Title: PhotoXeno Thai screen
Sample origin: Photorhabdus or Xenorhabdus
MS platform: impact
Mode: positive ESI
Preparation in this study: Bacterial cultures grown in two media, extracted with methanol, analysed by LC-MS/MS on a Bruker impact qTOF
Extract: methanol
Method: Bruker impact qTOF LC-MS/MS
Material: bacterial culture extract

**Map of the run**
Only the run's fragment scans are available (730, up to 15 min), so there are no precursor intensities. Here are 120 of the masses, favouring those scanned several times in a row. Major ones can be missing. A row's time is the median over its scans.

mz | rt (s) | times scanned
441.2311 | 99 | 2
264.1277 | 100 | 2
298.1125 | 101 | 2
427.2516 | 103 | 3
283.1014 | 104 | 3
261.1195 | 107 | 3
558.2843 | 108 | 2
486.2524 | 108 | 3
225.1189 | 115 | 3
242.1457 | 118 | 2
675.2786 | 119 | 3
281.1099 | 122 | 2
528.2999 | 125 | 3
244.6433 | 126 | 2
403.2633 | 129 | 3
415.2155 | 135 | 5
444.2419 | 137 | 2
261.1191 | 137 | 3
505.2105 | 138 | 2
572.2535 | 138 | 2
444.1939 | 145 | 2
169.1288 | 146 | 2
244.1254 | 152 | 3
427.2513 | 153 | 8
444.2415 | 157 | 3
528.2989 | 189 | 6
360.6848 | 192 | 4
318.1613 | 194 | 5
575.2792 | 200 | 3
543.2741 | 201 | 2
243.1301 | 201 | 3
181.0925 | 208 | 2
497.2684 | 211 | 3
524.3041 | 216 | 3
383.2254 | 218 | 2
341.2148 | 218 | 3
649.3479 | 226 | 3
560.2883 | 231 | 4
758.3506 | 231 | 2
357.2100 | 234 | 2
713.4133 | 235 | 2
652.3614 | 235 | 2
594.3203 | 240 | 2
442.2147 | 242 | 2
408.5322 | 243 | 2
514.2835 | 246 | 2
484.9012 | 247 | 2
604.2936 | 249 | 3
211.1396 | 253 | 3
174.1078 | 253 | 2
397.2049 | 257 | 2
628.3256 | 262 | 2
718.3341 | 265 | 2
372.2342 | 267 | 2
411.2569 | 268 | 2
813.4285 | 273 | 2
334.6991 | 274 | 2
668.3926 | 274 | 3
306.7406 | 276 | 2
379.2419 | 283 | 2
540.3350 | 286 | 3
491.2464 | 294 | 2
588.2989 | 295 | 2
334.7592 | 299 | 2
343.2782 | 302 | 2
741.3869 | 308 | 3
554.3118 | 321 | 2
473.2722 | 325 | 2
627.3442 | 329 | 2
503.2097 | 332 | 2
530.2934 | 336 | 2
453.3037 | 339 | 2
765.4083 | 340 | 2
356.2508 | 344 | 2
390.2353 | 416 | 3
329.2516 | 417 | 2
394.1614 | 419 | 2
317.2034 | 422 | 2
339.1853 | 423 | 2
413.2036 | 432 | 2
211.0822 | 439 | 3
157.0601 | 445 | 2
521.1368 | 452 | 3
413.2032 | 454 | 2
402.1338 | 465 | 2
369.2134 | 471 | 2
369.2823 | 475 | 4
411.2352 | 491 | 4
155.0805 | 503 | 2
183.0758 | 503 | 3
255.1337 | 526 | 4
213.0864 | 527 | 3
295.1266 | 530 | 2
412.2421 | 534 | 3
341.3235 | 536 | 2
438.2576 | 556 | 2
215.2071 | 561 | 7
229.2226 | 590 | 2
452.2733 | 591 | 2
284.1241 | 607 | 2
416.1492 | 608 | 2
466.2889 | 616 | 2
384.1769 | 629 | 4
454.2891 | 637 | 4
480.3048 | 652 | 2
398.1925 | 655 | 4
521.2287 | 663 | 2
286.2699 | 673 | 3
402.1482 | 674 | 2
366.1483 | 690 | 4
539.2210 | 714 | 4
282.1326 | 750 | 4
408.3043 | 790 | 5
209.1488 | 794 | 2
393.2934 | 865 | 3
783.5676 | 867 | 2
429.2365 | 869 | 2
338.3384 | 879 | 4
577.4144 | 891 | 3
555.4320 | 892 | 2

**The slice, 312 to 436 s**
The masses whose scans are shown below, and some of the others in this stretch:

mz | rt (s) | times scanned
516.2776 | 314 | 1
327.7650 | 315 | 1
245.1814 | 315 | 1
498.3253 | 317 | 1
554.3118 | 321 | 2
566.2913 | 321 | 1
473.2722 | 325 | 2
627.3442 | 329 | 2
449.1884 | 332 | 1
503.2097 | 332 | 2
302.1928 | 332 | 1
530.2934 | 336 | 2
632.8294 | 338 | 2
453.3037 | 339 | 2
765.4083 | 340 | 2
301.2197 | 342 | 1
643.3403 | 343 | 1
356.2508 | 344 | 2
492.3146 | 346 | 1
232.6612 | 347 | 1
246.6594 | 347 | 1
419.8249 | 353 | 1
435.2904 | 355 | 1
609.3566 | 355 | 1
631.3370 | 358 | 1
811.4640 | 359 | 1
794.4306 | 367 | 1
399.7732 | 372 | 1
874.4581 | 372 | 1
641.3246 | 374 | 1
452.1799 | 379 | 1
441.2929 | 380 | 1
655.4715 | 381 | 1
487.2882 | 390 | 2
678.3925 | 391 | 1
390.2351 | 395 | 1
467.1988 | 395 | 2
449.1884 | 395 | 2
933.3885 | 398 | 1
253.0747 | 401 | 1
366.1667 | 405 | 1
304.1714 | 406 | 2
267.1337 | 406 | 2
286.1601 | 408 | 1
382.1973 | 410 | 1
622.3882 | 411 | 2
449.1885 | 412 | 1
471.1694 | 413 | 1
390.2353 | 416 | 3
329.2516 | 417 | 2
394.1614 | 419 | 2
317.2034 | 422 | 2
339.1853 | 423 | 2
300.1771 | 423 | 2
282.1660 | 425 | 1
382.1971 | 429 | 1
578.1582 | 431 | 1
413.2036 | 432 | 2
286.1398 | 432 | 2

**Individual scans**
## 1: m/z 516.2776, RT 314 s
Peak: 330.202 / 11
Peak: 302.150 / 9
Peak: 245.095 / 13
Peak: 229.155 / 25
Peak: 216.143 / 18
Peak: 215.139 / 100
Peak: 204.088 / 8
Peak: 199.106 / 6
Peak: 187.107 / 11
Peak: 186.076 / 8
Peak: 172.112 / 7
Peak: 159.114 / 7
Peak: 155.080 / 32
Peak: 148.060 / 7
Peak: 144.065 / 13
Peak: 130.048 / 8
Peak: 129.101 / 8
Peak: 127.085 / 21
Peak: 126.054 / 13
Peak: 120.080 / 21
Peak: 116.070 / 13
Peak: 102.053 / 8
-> Small ions: 116.070 C5H10NO2+, 102.053 C4H8NO2+. No formula scored well. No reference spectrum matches.

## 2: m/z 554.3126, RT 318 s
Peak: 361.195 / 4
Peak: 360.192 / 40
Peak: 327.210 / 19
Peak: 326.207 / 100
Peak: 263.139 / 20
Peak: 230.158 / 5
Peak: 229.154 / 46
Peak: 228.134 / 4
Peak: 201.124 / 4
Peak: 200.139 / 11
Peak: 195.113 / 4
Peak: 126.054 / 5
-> Ion C26H44N5O8+, likely [M+H]+ of C26H43N5O8; structure open. Class: Polypeptides. This scan alone may not settle the call.
Chance of each structure for C26H43N5O8 [M+H]+: CCC(C)C(NC(=O)C1CCCN1C(=O)C1CCCN1C(=O)C(NC(=O)C(N)CC(=O)O)C(C)CC)C(=O)O (in silico) 0.07; CCC(C)C(NC(=O)C(N)CC(=O)O)C(=O)N1CCCC1C(=O)N1CCCC1C(=O)NC(CC(C)C)C(=O)O (in silico) 0.03; none of these 0.90
Peak formulas, by exact mass: 126.054: C6H8NO2+; 200.139: C9H18N3O2+; 229.154: C11H21N2O3+

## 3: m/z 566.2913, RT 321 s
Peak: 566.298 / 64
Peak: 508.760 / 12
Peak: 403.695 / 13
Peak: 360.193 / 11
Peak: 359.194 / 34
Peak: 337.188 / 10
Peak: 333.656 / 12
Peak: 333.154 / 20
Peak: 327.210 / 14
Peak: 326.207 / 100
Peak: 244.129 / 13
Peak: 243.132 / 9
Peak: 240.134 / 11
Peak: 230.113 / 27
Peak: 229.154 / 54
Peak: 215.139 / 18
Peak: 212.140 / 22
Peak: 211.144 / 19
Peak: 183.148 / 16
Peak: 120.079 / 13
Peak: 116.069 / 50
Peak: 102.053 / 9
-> Small ions: 116.069 C5H10NO2+, 102.053 C4H8NO2+. No formula scored well. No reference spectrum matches.

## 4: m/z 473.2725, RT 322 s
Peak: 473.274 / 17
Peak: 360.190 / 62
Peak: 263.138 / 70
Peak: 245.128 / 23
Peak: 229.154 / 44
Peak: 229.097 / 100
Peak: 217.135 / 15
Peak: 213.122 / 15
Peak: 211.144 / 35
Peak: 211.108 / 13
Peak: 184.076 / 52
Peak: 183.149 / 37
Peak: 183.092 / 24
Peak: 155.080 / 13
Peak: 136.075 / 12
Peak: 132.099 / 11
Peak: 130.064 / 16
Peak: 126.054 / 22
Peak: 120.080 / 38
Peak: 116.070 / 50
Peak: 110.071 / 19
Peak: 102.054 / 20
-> Small ions: 116.070 C5H10NO2+, 102.054 C4H8NO2+. No formula scored well. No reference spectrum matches.

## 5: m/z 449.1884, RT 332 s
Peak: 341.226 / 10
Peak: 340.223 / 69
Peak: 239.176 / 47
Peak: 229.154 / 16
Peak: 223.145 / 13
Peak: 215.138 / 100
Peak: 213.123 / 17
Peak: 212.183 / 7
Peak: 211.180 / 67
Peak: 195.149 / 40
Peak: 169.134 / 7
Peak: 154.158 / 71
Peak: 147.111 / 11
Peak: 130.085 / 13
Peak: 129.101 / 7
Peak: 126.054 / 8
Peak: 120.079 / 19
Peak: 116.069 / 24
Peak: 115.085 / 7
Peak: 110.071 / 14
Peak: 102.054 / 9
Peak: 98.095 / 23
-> Small ions: 154.158 C10H20N+, 116.069 C5H10NO2+, 115.085 C5H11N2O+, 102.054 C4H8NO2+, 98.095 C6H12N+. No formula scored well. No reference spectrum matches.

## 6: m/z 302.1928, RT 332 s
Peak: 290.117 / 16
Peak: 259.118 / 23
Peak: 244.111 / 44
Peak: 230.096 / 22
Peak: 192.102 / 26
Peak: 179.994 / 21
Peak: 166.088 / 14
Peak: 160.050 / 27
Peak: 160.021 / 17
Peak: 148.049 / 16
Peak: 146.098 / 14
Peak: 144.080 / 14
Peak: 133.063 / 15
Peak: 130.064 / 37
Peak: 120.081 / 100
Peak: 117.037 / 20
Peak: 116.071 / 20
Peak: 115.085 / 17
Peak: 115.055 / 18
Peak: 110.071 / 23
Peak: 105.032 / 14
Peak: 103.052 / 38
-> Small ions: 116.071 C5H10NO2+, 115.085 C5H11N2O+. No formula scored well. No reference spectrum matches.

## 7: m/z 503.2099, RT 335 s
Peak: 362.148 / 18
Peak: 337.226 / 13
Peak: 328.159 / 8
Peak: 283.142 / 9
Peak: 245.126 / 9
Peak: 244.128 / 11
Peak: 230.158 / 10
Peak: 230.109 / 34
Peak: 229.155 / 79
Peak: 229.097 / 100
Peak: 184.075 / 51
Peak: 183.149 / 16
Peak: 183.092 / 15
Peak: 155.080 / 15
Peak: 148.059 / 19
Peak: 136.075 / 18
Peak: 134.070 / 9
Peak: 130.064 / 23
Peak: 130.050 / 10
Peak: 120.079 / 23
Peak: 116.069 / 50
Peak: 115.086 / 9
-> Small ions: 116.069 C5H10NO2+, 115.086 C5H11N2O+. No formula scored well. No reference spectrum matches.

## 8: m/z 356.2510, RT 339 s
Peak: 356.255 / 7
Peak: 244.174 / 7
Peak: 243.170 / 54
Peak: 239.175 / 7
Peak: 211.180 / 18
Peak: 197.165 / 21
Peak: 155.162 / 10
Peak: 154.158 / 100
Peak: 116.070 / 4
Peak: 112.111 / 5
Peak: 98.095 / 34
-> Ion C18H34N3O4+, likely [M+H]+ of C18H33N3O4; structure open. Class: Carboxylic acids and derivatives. This scan alone may not settle the call.
Peak formulas, by exact mass: 98.095: C6H12N+; 112.111: C7H14N+; 154.158: C10H20N+; 197.165: C11H21N2O+; 211.180: C12H23N2O+; 239.175: C13H23N2O2+; 356.255: precursor

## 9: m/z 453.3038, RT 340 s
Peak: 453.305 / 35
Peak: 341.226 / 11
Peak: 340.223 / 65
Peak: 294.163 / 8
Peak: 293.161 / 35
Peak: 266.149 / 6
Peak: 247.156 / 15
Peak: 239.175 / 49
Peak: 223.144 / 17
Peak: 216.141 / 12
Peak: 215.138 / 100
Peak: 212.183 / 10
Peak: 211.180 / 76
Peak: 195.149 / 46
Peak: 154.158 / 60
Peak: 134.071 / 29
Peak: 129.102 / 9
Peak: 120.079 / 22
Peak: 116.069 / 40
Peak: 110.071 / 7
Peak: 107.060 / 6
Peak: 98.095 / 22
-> Ion C23H41N4O5+, likely [M+H]+ of C23H40N4O5; structure open.
Peak formulas, by exact mass: 98.095: C6H12N+; 107.060: C6H7N2+; 110.071: C5H8N3+; 116.069: C5H10NO2+; 129.102: C6H13N2O+; 134.071: C7H8N3+; 154.158: C10H20N+; 195.149: C11H19N2O+; 211.180: C12H23N2O+; 215.138: C10H19N2O3+; 247.156: C13H19N4O+; 266.149: C13H20N3O3+; 293.161: C14H21N4O3+; 453.305: precursor

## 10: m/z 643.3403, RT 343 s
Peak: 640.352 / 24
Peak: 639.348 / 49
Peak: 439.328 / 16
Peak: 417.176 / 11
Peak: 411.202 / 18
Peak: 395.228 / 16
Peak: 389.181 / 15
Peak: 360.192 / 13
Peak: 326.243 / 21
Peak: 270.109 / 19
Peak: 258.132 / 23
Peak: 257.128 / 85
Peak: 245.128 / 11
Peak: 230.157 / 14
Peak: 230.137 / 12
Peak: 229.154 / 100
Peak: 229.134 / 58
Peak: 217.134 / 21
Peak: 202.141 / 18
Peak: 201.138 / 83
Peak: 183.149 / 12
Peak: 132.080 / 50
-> No formula scored well. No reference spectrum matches.

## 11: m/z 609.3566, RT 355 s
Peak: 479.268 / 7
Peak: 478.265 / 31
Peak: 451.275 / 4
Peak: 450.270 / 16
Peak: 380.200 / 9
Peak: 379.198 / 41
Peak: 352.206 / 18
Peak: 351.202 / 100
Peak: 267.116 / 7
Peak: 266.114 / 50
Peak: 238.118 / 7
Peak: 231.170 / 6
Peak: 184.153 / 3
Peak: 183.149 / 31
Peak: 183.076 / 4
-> Ion C29H49N6O8+, likely [M+H]+ of C29H48N6O8; structure open.
Peak formulas, by exact mass: 183.149: C10H19N2O+; 231.170: C11H23N2O3+; 379.198: C18H27N4O5+

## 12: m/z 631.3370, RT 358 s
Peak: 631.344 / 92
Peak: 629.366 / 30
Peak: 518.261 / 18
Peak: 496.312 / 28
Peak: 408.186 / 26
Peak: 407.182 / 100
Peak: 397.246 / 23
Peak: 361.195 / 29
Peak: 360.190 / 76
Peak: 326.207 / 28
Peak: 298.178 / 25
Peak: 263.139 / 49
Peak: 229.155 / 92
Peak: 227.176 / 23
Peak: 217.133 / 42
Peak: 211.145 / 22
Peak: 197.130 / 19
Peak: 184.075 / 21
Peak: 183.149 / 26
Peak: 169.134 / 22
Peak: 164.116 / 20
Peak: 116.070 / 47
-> Comes out with scan 11, and the two masses fit one molecule, C29H48N6O8, as [M+H]+ there and [M+Na]+ here. The ion is then C29H48N6NaO8+.
Peak formulas, by exact mass: 116.070: C5H10NO2+; 169.134: C9H17N2O+; 183.149: C10H19N2O+; 184.075: C12H10NO+; 217.133: C13H17N2O+; 631.344: precursor

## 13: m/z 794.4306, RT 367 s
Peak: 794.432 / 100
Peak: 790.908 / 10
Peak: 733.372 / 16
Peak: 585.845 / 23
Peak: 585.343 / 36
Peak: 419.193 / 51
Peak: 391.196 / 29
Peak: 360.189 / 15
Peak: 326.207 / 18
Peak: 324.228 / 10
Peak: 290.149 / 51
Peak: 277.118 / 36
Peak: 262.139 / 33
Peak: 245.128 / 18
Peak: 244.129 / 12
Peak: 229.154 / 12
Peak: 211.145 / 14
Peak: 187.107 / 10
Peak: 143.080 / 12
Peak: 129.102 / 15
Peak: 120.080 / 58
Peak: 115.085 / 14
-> Small ions: 115.085 C5H11N2O+. No formula scored well. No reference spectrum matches.

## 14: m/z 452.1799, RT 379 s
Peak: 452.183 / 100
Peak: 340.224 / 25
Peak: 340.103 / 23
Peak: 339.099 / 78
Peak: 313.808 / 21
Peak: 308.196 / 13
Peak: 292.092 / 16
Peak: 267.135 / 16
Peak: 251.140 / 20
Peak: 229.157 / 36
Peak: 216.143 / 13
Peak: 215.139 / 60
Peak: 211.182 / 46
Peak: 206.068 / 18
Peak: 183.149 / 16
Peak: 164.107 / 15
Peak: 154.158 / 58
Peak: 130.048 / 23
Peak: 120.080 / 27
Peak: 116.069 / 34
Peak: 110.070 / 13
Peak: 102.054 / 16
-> Small ions: 154.158 C10H20N+, 116.069 C5H10NO2+, 102.054 C4H8NO2+. Tentative formulas, best first: C24H26N3O6+ 0.10. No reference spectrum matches.

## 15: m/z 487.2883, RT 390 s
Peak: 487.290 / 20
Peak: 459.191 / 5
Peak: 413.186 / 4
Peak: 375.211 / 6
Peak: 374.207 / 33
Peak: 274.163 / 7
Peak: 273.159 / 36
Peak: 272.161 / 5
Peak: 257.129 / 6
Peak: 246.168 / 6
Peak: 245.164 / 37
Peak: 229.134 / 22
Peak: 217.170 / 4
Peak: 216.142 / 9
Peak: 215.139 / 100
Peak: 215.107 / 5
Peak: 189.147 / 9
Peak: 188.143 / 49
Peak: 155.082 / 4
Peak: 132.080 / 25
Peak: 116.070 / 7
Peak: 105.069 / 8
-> Ion C26H39N4O5+, likely [M+H]+ of C26H38N4O5; structure open.
Peak formulas, by exact mass: 105.069: C8H9+; 116.070: C5H10NO2+; 132.080: C9H10N+; 155.082: C7H11N2O2+; 188.143: C13H18N+; 215.107: C14H15O2+; 215.139: C10H19N2O3+; 217.170: C14H21N2+; 229.134: C14H17N2O+; 245.164: C15H21N2O+; 273.159: C16H21N2O2+; 487.290: precursor

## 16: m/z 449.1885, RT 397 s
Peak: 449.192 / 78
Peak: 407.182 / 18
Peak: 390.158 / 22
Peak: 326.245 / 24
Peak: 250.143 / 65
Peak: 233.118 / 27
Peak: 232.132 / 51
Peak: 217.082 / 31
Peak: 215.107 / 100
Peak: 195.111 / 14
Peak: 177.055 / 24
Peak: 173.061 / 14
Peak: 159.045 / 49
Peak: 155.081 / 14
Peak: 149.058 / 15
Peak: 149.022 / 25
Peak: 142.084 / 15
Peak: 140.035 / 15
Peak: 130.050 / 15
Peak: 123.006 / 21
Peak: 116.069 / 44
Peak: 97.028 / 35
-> Tentative composition C22H29N2O8+.
Chance of each structure for C22H28N2O8 [M+H]+: CC(=O)NC1CC(=O)OC1C(O)C(=O)NC(CC(C)C)C1Cc2cccc(O)c2C(=O)O1 0.38; none of these 0.62
Peak formulas, by exact mass: 97.028: C5H5O2+; 116.069: C5H10NO2+; 130.050: C5H8NO3+; 140.035: C6H6NO3+; 142.084: C7H12NO2+; 149.022: C8H5O3+; 149.058: C9H9O2+; 155.081: C7H11N2O2+; 177.055: C10H9O3+; 195.111: C10H15N2O2+; 215.107: C14H15O2+; 217.082: C8H13N2O5+; 232.132: C14H18NO2+; 233.118: C14H17O3+; 250.143: C14H20NO3+; 407.182: C20H27N2O7+ (C2H2O lost); 449.192: precursor

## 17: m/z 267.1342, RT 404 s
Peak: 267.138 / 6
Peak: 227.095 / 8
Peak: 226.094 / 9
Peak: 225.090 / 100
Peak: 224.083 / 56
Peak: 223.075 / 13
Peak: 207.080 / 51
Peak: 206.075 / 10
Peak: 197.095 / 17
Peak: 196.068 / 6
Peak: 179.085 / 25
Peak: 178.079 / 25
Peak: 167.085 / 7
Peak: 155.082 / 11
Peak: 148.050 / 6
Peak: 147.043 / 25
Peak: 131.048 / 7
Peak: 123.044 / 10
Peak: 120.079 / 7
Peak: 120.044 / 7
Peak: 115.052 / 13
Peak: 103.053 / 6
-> Likely calcium adduct ion: CaC15H24Na+.

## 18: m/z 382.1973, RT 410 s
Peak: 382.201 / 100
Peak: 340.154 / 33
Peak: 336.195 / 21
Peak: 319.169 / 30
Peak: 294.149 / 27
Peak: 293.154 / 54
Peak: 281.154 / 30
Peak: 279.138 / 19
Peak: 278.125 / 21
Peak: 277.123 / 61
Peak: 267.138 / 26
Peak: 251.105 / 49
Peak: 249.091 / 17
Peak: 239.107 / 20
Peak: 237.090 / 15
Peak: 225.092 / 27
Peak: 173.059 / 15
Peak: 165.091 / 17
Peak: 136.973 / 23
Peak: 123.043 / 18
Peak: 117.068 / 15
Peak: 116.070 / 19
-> Neutral losses: CH2O2 to 336.195. Tentative formulas, best first: C23H28NO4+ 0.71. Top candidate: [M+H]+ of C23H27NO4. Assuming C23H28NO4+: assigned ions: 340.154 C20H22NO4+, 336.195 C22H26NO2+, 319.169 C22H23O2+, 294.149 C19H20NO2+, 293.154 C20H21O2+, 281.154 C19H21O2+, 279.138 C19H19O2+, 277.123 C19H17O2+, 267.138 C18H19O2+, 251.105 C17H15O2+, 249.091 C17H13O2+, 239.107 C16H15O2+, 237.090 C16H13O2+, 225.092 C15H13O2+, 173.059 C11H9O2+, 165.091 C10H13O2+, 123.043 C7H7O2+, 117.068 C9H9+, 116.070 C5H10NO2+. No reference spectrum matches.

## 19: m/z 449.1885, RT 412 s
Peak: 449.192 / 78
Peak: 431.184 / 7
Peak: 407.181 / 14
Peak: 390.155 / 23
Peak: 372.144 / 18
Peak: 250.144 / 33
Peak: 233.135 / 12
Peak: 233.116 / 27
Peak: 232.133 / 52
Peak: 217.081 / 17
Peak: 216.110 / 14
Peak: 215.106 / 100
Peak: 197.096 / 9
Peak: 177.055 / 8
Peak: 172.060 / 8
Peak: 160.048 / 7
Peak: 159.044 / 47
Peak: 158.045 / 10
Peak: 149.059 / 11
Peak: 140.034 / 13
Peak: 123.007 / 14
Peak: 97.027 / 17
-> [M+H]+ of C22H28N2O8; a weak lead is CC(=O)NC1CC(=O)OC1C(O)C(=O)NC(CC(C)C)C1Cc2cccc(O)c2C(=O)O1 or something close to it.
Chance of each structure for C22H28N2O8 [M+H]+: CC(=O)NC1CC(=O)OC1C(O)C(=O)NC(CC(C)C)C1Cc2cccc(O)c2C(=O)O1 0.42; none of these 0.58
Peak formulas, by exact mass: 97.027: C5H5O2+; 140.034: C6H6NO3+; 149.059: C9H9O2+; 158.045: C6H8NO4+; 159.044: C10H7O2+; 172.060: C7H10NO4+; 177.055: C10H9O3+; 197.096: C14H13O+; 215.106: C14H15O2+; 217.081: C8H13N2O5+; 232.133: C14H18NO2+; 233.116: C14H17O3+; 372.144: C20H22NO6+ (C2H7NO2 lost); 390.155: C20H24NO7+ (C2H5NO lost); 407.181: C20H27N2O7+ (C2H2O lost); 431.184: C22H27N2O7+ (H2O lost); 449.192: precursor

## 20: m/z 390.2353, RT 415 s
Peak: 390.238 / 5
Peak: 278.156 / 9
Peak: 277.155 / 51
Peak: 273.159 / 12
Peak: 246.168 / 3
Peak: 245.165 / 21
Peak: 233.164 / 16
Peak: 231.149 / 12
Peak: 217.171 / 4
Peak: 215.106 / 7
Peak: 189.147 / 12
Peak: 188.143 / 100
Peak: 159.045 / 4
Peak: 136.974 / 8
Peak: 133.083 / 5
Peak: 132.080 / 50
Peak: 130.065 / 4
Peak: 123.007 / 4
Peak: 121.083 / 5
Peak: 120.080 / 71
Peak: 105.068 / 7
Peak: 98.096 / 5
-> Tentative composition C21H32N3O4+.
Peak formulas, by exact mass: 98.096: C6H12N+; 105.068: C8H9+; 132.080: C9H10N+; 188.143: C13H18N+; 215.106: C14H15O2+; 231.149: C14H19N2O+; 233.164: C14H21N2O+; 245.165: C15H21N2O+; 273.159: C16H21N2O2+; 390.238: precursor

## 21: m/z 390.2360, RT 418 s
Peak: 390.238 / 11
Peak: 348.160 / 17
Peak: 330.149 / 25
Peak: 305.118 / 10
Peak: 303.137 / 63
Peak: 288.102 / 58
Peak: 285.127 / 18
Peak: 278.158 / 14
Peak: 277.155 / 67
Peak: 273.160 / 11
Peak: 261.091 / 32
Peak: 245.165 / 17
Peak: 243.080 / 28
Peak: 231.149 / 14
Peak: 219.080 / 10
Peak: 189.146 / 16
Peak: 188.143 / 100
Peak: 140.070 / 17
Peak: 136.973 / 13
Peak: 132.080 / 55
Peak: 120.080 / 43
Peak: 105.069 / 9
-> Reads as metal adduct ion.

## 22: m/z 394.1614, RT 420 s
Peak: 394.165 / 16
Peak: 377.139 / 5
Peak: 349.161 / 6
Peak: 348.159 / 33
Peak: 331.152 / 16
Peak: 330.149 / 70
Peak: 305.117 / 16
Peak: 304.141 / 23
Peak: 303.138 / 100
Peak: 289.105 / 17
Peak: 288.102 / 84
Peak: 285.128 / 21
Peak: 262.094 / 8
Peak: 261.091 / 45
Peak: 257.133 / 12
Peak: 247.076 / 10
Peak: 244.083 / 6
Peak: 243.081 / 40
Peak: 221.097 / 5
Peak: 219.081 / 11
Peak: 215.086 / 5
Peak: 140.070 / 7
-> Neutral losses: CH2O2 to 348.159, CH2O2 + H2O to 330.149. Tentative formulas, best first: C23H24NO5+ 0.69. Top candidate: [M+H]+ of C23H23NO5. Assuming C23H24NO5+: assigned ions: 377.139 C23H21O5+, 348.159 C22H22NO3+, 330.149 C22H20NO2+, 305.117 C20H17O3+, 303.138 C21H19O2+, 288.102 C19H14NO2+, 285.128 C21H17O+, 261.091 C18H13O2+, 257.133 C20H17+, 247.076 C17H11O2+, 243.081 C18H11O+, 221.097 C16H13O+, 219.081 C16H11O+, 215.086 C17H11+, 140.070 C7H10NO2+. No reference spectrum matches.

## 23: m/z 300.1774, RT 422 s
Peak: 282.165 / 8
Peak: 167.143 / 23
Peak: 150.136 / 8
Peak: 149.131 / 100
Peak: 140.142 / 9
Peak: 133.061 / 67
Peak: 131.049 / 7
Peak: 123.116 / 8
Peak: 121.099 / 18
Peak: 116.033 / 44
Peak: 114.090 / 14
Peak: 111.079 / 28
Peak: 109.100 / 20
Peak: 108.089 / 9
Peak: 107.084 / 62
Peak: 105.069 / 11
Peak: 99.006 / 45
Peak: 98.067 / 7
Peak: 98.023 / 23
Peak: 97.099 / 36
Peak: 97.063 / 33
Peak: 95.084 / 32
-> Tentative composition C15H26NO5+. This scan alone may not settle the call.
Peak formulas, by exact mass: 95.084: C7H11+; 97.063: C6H9O+; 97.099: C7H13+; 98.023: C4H4NO2+; 99.006: C4H3O3+; 105.069: C8H9+; 107.084: C8H11+; 109.100: C8H13+; 111.079: C7H11O+; 114.090: C6H12NO+; 116.033: C4H6NO3+; 121.099: C9H13+; 123.116: C9H15+; 131.049: C9H7O+; 140.142: C9H18N+; 149.131: C11H17+; 167.143: C11H19O+; 282.165: C15H24NO4+ (H2O lost)

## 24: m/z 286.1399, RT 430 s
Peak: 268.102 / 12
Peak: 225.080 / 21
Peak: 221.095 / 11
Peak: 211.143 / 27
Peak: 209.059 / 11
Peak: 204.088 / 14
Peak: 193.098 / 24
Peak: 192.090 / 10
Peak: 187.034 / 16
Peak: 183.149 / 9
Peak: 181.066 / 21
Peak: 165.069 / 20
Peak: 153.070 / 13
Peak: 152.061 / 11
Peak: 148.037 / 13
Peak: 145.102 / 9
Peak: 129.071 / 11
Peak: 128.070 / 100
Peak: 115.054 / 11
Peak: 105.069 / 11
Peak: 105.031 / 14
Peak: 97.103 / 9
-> Tentative composition C17H20NO3+. This scan alone may not settle the call.
Peak formulas, by exact mass: 105.069: C8H9+; 115.054: C9H7+; 128.070: C6H10NO2+; 145.102: C11H13+; 148.037: C8H6NO2+; 153.070: C12H9+; 165.069: C13H9+; 193.098: C15H13+ (C2H7NO3 lost); 209.059: C14H9O2+; 221.095: C16H13O+

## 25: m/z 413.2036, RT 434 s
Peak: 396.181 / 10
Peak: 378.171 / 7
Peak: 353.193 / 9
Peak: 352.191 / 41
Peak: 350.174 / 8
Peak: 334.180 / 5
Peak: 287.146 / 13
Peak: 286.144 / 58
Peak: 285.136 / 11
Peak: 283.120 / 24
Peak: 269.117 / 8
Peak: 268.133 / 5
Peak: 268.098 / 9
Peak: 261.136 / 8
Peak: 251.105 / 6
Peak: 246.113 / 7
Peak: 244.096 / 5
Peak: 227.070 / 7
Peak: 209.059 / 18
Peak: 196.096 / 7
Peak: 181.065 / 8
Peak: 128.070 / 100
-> Tentative composition C23H29N2O5+.
Peak formulas, by exact mass: 128.070: C6H10NO2+; 181.065: C13H9O+; 196.096: C10H14NO3+; 209.059: C14H9O2+; 227.070: C14H11O3+; 244.096: C14H14NO3+; 246.113: C14H16NO3+; 251.105: C17H15O2+; 261.136: C18H17N2+; 268.098: C16H14NO3+; 268.133: C17H18NO2+; 269.117: C17H17O3+; 283.120: C20H15N2+; 285.136: C20H17N2+; 286.144: C17H20NO3+; 334.180: C22H24NO2+ (CH5NO3 lost); 350.174: C22H24NO3+ (CH5NO2 lost); 352.191: C22H26NO3+ (CH3NO2 lost); 378.171: C23H24NO4+ (H2O + NH3 lost); 396.181: C23H26NO5+ (NH3 lost)

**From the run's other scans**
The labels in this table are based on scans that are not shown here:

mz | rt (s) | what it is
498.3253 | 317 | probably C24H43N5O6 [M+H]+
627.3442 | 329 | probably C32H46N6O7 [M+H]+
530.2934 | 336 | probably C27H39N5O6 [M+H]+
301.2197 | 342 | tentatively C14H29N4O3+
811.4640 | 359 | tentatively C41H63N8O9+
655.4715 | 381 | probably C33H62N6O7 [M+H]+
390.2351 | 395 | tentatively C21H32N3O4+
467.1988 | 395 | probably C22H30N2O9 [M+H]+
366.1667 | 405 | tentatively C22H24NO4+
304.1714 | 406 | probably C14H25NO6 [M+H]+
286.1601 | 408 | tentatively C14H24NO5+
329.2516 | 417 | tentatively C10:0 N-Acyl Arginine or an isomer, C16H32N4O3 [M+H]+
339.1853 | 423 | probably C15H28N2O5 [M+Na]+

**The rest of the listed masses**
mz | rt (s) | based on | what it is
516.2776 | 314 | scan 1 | no label
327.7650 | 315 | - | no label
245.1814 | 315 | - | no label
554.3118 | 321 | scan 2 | probably C26H43N5O8 [M+H]+
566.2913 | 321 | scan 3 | no label
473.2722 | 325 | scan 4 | no label
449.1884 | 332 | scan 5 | no label
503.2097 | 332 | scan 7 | no label
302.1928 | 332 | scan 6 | no label
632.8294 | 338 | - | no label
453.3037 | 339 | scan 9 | probably C23H40N4O5 [M+H]+
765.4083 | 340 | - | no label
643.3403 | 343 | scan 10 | no label
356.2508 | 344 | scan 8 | probably C18H33N3O4 [M+H]+
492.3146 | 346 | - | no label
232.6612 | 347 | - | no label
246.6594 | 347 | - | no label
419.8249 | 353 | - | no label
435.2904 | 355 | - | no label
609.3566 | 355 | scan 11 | probably C29H48N6O8 [M+H]+
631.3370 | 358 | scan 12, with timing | probably [M+Na]+ of the molecule that gives 609.3566 (C29H48N6O8)
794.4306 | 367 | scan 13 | no label
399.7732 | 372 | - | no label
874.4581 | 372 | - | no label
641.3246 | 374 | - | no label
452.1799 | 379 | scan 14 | no label
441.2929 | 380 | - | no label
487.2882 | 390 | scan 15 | probably C26H38N4O5 [M+H]+
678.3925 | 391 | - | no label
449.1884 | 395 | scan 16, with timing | probably [M+H-H2O]+ of the molecule that gives 467.1988 (C22H30N2O9)
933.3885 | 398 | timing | probably [2M+H]+ of the molecule that gives 467.1988 (C22H30N2O9)
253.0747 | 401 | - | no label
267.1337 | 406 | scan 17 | probably a calcium adduct ion
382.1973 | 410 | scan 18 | no label
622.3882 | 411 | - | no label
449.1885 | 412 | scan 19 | tentatively CC(=O)NC1CC(=O)OC1C(O)C(=O)NC(CC(C)C)C1Cc2cccc(O)c2C(=O)O1 or an isomer, C22H28N2O8 [M+H]+
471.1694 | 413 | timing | probably [M+Na]+ of the molecule that gives 449.1885 (C22H28N2O8)
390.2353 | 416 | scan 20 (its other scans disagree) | tentatively C21H32N3O4+
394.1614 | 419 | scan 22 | no label
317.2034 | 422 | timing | probably [M+H]+ of the molecule that gives 339.1853 (C15H28N2O5)
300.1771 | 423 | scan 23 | tentatively C15H26NO5+
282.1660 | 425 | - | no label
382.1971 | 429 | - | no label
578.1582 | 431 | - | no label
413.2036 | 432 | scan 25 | tentatively C23H29N2O5+
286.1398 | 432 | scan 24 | tentatively C17H20NO3+

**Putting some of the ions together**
- At 355 s, 2 masses probably come from one molecule, C29H48N6O8: 609.3566 [M+H]+ and 631.3370 [M+Na]+.
- At 395 s, 3 masses probably come from one molecule, C22H30N2O9: 467.1988 [M+H]+, 449.1884 [M+H-H2O]+ and 933.3885 [2M+H]+.
- At 412 s, 2 masses probably come from one molecule, tentatively CC(=O)NC1CC(=O)OC1C(O)C(=O)NC(CC(C)C)C1Cc2cccc(O)c2C(=O)O1 or an isomer (C22H28N2O8): 449.1885 [M+H]+ and 471.1694 [M+Na]+.
- At 423 s, 2 masses probably come from one molecule, C15H28N2O5: 339.1853 [M+Na]+ and 317.2034 [M+H]+.